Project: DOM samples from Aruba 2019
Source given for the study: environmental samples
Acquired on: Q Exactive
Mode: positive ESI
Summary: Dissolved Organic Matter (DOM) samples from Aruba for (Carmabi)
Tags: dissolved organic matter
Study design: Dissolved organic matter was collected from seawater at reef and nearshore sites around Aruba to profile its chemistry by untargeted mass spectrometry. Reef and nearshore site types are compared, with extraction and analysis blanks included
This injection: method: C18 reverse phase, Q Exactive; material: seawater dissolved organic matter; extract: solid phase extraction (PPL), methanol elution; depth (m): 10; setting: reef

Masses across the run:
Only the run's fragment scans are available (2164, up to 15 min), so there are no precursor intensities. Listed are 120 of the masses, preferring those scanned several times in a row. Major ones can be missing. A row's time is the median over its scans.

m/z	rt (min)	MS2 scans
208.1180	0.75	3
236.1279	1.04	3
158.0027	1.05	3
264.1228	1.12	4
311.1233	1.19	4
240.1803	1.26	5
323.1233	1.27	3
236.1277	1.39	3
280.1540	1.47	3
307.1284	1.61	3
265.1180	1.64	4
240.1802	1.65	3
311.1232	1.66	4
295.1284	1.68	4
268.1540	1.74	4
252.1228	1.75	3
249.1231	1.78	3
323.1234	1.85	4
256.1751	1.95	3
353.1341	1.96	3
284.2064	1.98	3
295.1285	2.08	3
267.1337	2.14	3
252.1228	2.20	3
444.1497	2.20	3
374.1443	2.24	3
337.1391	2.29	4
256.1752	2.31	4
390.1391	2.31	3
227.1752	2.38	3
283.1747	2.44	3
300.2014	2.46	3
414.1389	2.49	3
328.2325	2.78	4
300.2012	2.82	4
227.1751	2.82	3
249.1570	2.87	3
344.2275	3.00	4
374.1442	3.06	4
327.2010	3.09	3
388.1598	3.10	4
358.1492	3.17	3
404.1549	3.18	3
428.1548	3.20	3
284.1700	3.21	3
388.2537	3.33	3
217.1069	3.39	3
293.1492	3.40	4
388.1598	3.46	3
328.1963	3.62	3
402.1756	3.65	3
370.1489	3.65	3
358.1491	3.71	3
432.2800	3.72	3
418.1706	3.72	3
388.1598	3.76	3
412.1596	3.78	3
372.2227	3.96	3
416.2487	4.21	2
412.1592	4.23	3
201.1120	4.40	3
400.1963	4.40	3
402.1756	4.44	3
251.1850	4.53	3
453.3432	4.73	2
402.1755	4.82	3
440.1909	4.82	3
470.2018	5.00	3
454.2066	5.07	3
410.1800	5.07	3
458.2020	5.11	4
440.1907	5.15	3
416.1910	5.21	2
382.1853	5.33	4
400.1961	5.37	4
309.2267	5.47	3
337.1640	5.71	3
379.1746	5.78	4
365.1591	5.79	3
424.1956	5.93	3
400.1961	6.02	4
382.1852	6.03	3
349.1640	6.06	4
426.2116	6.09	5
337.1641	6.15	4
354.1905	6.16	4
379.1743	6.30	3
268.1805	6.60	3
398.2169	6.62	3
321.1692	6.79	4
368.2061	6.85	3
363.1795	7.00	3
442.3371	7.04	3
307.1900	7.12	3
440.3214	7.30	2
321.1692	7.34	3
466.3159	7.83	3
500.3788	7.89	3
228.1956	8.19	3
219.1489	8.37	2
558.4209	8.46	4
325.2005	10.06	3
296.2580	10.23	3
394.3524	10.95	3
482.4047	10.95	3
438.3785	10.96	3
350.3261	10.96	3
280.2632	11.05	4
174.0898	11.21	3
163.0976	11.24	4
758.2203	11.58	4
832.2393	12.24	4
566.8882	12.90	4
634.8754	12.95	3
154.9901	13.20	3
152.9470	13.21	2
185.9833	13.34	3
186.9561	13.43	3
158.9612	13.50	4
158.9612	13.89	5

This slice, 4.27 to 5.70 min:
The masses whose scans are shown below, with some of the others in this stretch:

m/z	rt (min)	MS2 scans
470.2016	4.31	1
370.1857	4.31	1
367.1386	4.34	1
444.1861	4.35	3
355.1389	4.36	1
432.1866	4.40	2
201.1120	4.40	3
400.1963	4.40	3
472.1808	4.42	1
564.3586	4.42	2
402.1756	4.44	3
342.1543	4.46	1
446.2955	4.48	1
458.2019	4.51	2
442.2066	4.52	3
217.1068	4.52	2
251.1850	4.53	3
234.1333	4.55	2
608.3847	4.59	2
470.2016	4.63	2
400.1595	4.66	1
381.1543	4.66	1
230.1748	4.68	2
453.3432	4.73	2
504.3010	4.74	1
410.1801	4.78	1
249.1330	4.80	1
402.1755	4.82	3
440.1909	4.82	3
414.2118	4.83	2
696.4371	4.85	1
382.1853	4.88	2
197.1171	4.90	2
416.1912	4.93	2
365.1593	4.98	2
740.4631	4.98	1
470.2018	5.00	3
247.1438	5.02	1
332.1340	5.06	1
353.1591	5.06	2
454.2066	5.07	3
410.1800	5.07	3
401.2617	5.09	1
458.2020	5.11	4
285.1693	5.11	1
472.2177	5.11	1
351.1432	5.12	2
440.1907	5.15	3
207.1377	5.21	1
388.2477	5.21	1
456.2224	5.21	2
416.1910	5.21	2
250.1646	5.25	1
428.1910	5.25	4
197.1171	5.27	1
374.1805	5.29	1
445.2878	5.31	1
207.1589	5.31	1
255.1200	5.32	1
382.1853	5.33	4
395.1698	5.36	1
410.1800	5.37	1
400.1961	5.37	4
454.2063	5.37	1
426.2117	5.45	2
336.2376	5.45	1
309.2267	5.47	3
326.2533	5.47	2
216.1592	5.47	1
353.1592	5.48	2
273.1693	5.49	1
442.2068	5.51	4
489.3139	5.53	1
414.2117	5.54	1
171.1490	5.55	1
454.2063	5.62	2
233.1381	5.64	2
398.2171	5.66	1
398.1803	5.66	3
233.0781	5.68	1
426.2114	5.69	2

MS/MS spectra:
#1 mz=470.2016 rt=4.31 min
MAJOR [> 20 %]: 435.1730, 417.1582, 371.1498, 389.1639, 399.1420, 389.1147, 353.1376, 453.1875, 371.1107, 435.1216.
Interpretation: Ion formula C22H32NO10+; adduct and structure open. A better scan would help confirm this.

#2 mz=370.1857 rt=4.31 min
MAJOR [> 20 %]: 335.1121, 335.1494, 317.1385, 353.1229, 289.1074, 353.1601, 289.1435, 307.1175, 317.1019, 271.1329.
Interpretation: Likely formula C18H24O7 ([M+NH4]+, ion C18H28NO7+).
Assigned peaks: 353.1601 = C18H25O7+ loss of NH3; 335.1494 = C18H23O6+ loss of H2O + NH3; 317.1385 = C18H21O5+ loss of 2 H2O + NH3; 307.1175 = C16H19O6+; 289.1435 = C17H21O4+; 289.1074 = C16H17O5+; 271.1329 = C17H19O3+

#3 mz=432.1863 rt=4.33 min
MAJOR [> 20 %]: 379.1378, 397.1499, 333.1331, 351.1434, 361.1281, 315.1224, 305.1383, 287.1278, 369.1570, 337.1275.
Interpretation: Likely formula C19H26O10 ([M+NH4]+, ion C19H30NO10+).
Assigned peaks: 397.1499 = C19H25O9+ loss of H2O + NH3; 361.1281 = C19H21O7+; 351.1434 = C18H23O7+; 333.1331 = C18H21O6+; 315.1224 = C18H19O5+; 305.1383 = C17H21O5+; 287.1278 = C17H19O4+

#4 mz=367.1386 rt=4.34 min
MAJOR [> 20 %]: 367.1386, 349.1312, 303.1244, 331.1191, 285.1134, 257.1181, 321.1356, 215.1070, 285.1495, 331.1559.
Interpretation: Likely formula C18H22O8 ([M+H]+, ion C18H23O8+).
Assigned peaks: 367.1386 = precursor; 285.1134 = C17H17O4+; 257.1181 = C16H17O3+ loss of C2H6O5; 215.1070 = C14H15O2+ loss of C4H8O6

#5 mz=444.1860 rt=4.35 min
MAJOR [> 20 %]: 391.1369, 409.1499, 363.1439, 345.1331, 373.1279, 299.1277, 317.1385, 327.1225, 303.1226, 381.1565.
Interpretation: Likely formula C20H26O10 ([M+NH4]+, ion C20H30NO10+).
Assigned peaks: 409.1499 = C20H25O9+ loss of H2O + NH3; 373.1279 = C20H21O7+; 363.1439 = C19H23O7+; 345.1331 = C19H21O6+; 327.1225 = C19H19O5+; 317.1385 = C18H21O5+; 303.1226 = C17H19O5+; 299.1277 = C18H19O4+

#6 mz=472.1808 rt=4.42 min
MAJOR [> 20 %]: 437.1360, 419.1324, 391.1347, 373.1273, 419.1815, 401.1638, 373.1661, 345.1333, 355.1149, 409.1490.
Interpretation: Likely formula C21H26O11 ([M+NH4]+, ion C21H30NO11+).

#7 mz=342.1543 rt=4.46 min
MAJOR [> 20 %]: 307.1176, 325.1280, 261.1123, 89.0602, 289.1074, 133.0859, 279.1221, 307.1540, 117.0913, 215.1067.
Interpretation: Ion formula C16H24NO7+; adduct and structure open.
Assigned peaks: 325.1280 = C16H21O7+ loss of NH3; 307.1176 = C16H19O6+ loss of H2O + NH3; 289.1074 = C16H17O5+ loss of 2 H2O + NH3; 279.1221 = C15H19O5+ loss of CH5NO2; 261.1123 = C15H17O4+; 215.1067 = C14H15O2+; 133.0859 = C6H13O3+; 117.0913 = C6H13O2+; 89.0602 = C4H9O2+

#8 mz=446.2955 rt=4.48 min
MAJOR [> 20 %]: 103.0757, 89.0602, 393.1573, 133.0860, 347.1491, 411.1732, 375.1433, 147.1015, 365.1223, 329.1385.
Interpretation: Ion formula C19H44NO10+; adduct and structure open. A better scan would help confirm this. Some main peaks are unassigned, so the spectrum may be mixed.

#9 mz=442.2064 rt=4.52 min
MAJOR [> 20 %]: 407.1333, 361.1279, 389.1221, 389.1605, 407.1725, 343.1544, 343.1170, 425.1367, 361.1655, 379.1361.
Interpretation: Unknown.

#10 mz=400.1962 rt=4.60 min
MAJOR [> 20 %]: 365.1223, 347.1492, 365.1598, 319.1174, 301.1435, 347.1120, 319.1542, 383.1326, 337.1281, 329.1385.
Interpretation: Likely formula C19H26O8 ([M+NH4]+, ion C19H30NO8+).
Assigned peaks: 365.1598 = C19H25O7+ loss of H2O + NH3; 347.1492 = C19H23O6+ loss of 2 H2O + NH3; 337.1281 = C17H21O7+; 329.1385 = C19H21O5+; 319.1542 = C18H23O5+; 319.1174 = C17H19O6+; 301.1435 = C18H21O4+

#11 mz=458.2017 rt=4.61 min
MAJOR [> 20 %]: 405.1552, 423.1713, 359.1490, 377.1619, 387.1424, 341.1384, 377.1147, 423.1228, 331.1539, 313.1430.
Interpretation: Likely formula C21H28O10 ([M+NH4]+, ion C21H32NO10+).
Assigned peaks: 405.1552 = C21H25O8+ loss of 2 H2O + NH3; 359.1490 = C20H23O6+; 341.1384 = C20H21O5+; 331.1539 = C19H23O5+; 313.1430 = C19H21O4+

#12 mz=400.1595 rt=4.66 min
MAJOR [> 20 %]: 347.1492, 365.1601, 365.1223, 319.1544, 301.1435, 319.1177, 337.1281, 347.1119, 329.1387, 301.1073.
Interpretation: Likely formula C18H22O9 ([M+NH4]+, ion C18H26NO9+).
Assigned peaks: 337.1281 = C17H21O7+ loss of CH5NO2; 319.1177 = C17H19O6+; 301.1073 = C17H17O5+

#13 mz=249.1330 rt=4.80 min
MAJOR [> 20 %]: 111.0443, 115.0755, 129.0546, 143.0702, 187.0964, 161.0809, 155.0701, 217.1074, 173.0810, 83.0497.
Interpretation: Likely formula C11H20O6 ([M+H]+, ion C11H21O6+).
Assigned peaks: 217.1074 = C10H17O5+ loss of CH4O; 187.0964 = C9H15O4+ loss of C2H6O2; 173.0810 = C8H13O4+ loss of C3H8O2; 161.0809 = C7H13O4+ loss of C4H8O2; 155.0701 = C8H11O3+; 143.0702 = C7H11O3+ loss of C4H10O3; 129.0546 = C6H9O3+ loss of C5H12O3; 115.0755 = C6H11O2+ loss of C5H10O4; 111.0443 = C6H7O2+; 83.0497 = C5H7O+ loss of C6H14O5

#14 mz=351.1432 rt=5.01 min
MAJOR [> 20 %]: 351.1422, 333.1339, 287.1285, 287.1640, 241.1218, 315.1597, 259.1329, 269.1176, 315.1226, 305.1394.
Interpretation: Ion formula C18H23O7+; adduct and structure open.
Assigned peaks: 351.1422 = precursor; 333.1339 = C18H21O6+ loss of H2O; 315.1226 = C18H19O5+ loss of 2 H2O; 305.1394 = C17H21O5+ loss of CH2O2; 287.1285 = C17H19O4+ loss of CH2O2 + H2O; 269.1176 = C17H17O3+; 259.1329 = C16H19O3+ loss of C2H4O4; 241.1218 = C16H17O2+ loss of C2H6O5

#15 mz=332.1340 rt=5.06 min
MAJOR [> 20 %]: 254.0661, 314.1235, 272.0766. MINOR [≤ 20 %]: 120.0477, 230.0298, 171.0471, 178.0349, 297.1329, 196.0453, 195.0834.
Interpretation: Formula C14H21NO8 ([M+H]+), rings plus double bonds: 5. No structure assigned.
Assigned peaks: 314.1235 = C14H20NO7+ loss of H2O; 272.0766 = C11H14NO7+ loss of C3H8O; 254.0661 = C11H12NO6+; 230.0298 = C8H8NO7+ loss of C6H14O; 178.0349 = C5H8NO6+ loss of C9H14O2

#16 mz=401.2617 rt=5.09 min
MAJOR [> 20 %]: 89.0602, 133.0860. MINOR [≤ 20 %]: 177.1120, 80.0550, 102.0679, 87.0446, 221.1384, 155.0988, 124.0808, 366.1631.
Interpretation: Fragments with one fitting formula: 133.0860 C6H13O3+, 89.0602 C4H9O2+, 87.0446 C4H7O2+. Commonly read as 133.0860 (polyethylene glycol unit), 89.0602 (polyethylene glycol unit), though other structures fit.

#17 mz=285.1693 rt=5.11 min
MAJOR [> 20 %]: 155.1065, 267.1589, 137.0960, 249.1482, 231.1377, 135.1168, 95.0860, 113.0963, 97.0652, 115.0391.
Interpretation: Likely formula C15H24O5 ([M+H]+, ion C15H25O5+).
Assigned peaks: 267.1589 = C15H23O4+ loss of H2O; 249.1482 = C15H21O3+ loss of 2 H2O; 231.1377 = C15H19O2+ loss of 3 H2O; 155.1065 = C9H15O2+ loss of C6H10O3; 137.0960 = C9H13O+ loss of C6H12O4; 135.1168 = C10H15+ loss of C5H10O5; 115.0391 = C5H7O3+ loss of C10H18O2; 113.0963 = C7H13O+ loss of C8H12O4; 97.0652 = C6H9O+ loss of C9H16O4; 95.0860 = C7H11+ loss of C8H14O5

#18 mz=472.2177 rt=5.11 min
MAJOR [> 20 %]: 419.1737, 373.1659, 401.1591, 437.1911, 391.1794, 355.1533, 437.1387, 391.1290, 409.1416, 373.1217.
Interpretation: Ion formula probably C22H34NO10+.

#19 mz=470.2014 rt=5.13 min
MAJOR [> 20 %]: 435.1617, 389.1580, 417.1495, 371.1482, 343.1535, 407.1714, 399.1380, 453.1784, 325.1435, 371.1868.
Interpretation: Ion formula C22H32NO10+; adduct and structure open.
Assigned peaks: 407.1714 = C21H27O8+ loss of CH5NO2; 343.1535 = C20H23O5+; 325.1435 = C20H21O4+

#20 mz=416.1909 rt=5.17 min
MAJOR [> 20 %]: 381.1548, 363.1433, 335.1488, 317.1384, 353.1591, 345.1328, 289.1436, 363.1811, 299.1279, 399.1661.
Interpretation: Likely formula C19H26O9 ([M+NH4]+, ion C19H30NO9+).
Assigned peaks: 399.1661 = C19H27O9+ loss of NH3; 381.1548 = C19H25O8+ loss of H2O + NH3; 363.1433 = C19H23O7+ loss of 2 H2O + NH3; 353.1591 = C18H25O7+ loss of CH5NO2; 345.1328 = C19H21O6+; 335.1488 = C18H23O6+; 317.1384 = C18H21O5+; 299.1279 = C18H19O4+; 289.1436 = C17H21O4+

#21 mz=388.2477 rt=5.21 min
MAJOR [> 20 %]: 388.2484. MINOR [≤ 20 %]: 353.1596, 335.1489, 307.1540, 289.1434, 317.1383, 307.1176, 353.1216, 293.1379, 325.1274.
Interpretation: No confident match or formula.

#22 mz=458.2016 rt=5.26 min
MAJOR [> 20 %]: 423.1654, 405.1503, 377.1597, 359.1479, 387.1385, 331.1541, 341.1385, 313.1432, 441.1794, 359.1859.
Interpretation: Likely formula C21H28O10 ([M+NH4]+, ion C21H32NO10+).
Assigned peaks: 423.1654 = C21H27O9+ loss of H2O + NH3; 377.1597 = C20H25O7+; 341.1385 = C20H21O5+; 331.1541 = C19H23O5+; 313.1432 = C19H21O4+

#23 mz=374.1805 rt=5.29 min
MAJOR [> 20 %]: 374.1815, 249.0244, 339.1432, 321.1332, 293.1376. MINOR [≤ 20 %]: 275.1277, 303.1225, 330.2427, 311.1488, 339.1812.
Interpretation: Likely formula C17H24O8 ([M+NH4]+, ion C17H28NO8+).

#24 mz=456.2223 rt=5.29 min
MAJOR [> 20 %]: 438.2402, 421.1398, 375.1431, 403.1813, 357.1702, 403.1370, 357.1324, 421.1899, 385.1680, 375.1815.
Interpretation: Ion formula C22H34NO9+; adduct and structure open. A better scan would help confirm this.

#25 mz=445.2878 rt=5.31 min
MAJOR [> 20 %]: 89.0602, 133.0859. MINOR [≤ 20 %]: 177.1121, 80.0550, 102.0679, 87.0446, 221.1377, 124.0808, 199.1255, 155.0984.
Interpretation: Fragments with one fitting formula: 133.0859 C6H13O3+, 89.0602 C4H9O2+, 87.0446 C4H7O2+. Commonly read as 133.0859 (polyethylene glycol unit), 89.0602 (polyethylene glycol unit), though other structures fit.

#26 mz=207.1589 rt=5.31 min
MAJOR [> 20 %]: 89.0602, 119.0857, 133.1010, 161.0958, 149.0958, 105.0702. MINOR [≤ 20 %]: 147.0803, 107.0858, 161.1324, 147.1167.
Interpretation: [M+H]+ of C10H22O4; a weak lead is Triethylene glycol monobutyl ether, CCCCOCCOCCOCCO or something close to it.
Assigned peaks: 119.0857 = C9H11+; 107.0858 = C8H11+; 105.0702 = C8H9+; 89.0602 = C4H9O2+ loss of C6H14O2

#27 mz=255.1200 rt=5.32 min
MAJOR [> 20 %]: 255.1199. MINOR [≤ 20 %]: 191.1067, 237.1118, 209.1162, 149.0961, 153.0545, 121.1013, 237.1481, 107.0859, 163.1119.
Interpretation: Likely formula C11H20O5 ([M+Na]+, ion C11H20NaO5+). This ion alone may not settle the call.
Assigned peaks: 255.1199 = precursor; 163.1119 = C11H15O+; 153.0545 = C8H9O3+; 149.0961 = C10H13O+; 121.1013 = C9H13+; 107.0859 = C8H11+

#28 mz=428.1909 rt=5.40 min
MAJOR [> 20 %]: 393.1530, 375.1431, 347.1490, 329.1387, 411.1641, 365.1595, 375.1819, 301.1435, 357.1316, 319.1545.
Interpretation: Likely formula C20H26O9 ([M+NH4]+, ion C20H30NO9+).
Assigned peaks: 365.1595 = C19H25O7+ loss of CH5NO2; 347.1490 = C19H23O6+; 329.1387 = C19H21O5+; 319.1545 = C18H23O5+ loss of C2H7NO4; 301.1435 = C18H21O4+

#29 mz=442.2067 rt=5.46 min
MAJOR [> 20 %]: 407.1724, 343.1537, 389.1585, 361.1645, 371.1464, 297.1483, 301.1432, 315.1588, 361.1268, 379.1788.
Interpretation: Likely formula C21H28O9 ([M+NH4]+, ion C21H32NO9+).
Assigned peaks: 361.1645 = C20H25O6+; 343.1537 = C20H23O5+; 315.1588 = C19H23O4+; 301.1432 = C18H21O4+; 297.1483 = C19H21O3+

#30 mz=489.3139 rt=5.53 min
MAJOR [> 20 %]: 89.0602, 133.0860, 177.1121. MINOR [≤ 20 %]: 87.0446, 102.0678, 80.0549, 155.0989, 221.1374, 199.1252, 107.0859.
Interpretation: Fragments with one fitting formula: 133.0860 C6H13O3+, 89.0602 C4H9O2+, 87.0446 C4H7O2+. Commonly read as 133.0860 (polyethylene glycol unit), 89.0602 (polyethylene glycol unit), though other structures fit.

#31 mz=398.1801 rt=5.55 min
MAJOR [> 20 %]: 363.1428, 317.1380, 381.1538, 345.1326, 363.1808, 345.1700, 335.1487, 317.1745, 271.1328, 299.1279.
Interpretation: Likely formula C19H24O8 ([M+NH4]+, ion C19H28NO8+).
Assigned peaks: 335.1487 = C18H23O6+ loss of CH5NO2; 317.1380 = C18H21O5+; 299.1279 = C18H19O4+; 271.1328 = C17H19O3+

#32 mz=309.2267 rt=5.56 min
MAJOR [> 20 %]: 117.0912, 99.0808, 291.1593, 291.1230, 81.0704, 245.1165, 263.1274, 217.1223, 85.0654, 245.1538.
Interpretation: Ion formula probably C15H33O6+.
Assigned peaks: 117.0912 = C6H13O2+ loss of C9H20O4; 99.0808 = C6H11O+; 85.0654 = C5H9O+; 81.0704 = C6H9+

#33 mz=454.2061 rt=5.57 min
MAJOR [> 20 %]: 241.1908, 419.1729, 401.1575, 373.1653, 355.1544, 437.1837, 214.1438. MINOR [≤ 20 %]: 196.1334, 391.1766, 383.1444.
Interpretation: Ion formula C22H32NO9+; adduct and structure open. A better scan would help confirm this.

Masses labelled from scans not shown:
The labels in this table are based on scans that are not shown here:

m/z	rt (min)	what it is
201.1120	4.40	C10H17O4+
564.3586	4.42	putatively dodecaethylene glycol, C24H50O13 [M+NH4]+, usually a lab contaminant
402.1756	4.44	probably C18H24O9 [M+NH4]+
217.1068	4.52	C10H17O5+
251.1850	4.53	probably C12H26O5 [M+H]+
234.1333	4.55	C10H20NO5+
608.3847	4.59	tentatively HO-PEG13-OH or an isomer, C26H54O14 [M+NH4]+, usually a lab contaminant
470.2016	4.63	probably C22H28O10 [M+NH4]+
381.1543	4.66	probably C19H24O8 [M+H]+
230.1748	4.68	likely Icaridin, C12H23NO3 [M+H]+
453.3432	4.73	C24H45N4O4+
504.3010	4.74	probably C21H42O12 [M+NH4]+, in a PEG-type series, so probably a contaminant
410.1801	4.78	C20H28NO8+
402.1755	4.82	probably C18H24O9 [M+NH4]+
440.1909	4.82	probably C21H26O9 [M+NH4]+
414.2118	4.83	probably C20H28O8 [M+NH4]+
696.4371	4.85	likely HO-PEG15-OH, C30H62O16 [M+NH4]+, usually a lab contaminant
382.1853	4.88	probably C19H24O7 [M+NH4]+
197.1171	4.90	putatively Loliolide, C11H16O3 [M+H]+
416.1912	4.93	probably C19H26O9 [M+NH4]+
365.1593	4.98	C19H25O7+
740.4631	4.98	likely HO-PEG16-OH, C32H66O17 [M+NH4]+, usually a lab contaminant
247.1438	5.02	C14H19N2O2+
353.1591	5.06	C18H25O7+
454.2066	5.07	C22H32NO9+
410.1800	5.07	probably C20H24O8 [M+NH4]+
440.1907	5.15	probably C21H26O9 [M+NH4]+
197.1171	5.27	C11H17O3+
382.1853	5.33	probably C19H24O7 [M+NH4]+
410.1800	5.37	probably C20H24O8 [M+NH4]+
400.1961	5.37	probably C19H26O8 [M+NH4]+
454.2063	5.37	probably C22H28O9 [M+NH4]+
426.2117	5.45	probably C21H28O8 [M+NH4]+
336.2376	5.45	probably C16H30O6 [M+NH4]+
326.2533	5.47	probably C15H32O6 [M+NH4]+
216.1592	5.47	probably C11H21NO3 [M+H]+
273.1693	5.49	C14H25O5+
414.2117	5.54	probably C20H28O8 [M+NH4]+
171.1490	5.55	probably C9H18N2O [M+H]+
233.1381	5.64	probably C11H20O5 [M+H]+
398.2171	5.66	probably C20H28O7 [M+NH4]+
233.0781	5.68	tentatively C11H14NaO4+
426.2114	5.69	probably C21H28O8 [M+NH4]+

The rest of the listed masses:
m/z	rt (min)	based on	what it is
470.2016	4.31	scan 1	probably C22H32NO10+
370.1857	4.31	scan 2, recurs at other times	probably C18H24O7 [M+NH4]+ (perhaps background, or a peak's tail)
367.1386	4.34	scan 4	probably C18H22O8 [M+H]+
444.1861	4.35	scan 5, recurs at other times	probably C20H26O10 [M+NH4]+ (perhaps background, or a peak's tail)
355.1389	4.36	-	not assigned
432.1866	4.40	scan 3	probably C19H26O10 [M+NH4]+
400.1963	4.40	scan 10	probably C19H26O8 [M+NH4]+
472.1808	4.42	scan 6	probably C21H26O11 [M+NH4]+
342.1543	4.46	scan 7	C16H24NO7+
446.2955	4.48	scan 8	probably C19H44NO10+ (the spectrum may be mixed)
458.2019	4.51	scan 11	probably C21H28O10 [M+NH4]+
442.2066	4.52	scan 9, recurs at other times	not assigned (perhaps background, or a peak's tail)
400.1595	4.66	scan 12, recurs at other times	probably C18H22O9 [M+NH4]+ (perhaps background, or a peak's tail)
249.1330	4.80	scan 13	probably C11H20O6 [M+H]+
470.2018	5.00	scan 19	C22H32NO10+
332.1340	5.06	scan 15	probably C14H21NO8 [M+H]+
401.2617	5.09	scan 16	not assigned
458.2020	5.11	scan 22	probably C21H28O10 [M+NH4]+
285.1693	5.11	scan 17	probably C15H24O5 [M+H]+
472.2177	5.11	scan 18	tentatively C22H34NO10+
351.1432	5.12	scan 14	C18H23O7+
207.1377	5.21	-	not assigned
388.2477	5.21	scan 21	not assigned
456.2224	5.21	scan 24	probably C22H34NO9+
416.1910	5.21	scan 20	probably C19H26O9 [M+NH4]+
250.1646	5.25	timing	probably [M+NH4]+ of the molecule that gives 255.1200 (C11H20O5)
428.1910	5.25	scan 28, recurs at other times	probably C20H26O9 [M+NH4]+ (perhaps background, or a peak's tail)
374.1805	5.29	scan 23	probably C17H24O8 [M+NH4]+
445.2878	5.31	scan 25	not assigned
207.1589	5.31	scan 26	tentatively Triethylene glycol monobutyl ether or an isomer, C10H22O4 [M+H]+, usually a lab contaminant
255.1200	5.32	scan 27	probably C11H20O5 [M+Na]+
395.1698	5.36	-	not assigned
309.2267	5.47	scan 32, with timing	probably [M+H]+ of the molecule that gives 326.2533 (C15H32O6)
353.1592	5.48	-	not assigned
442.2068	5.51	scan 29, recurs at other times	probably C21H28O9 [M+NH4]+ (perhaps background, or a peak's tail)
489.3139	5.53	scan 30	not assigned
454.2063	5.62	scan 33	probably C22H32NO9+
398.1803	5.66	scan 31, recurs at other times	probably C19H24O8 [M+NH4]+ (perhaps background, or a peak's tail)

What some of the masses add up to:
- At 5.32 min, 2 masses probably come from one molecule, C11H20O5: 255.1200 [M+Na]+ and 250.1646 [M+NH4]+.
- At 5.47 min, 2 masses probably come from one molecule, C15H32O6: 326.2533 [M+NH4]+ and 309.2267 [M+H]+.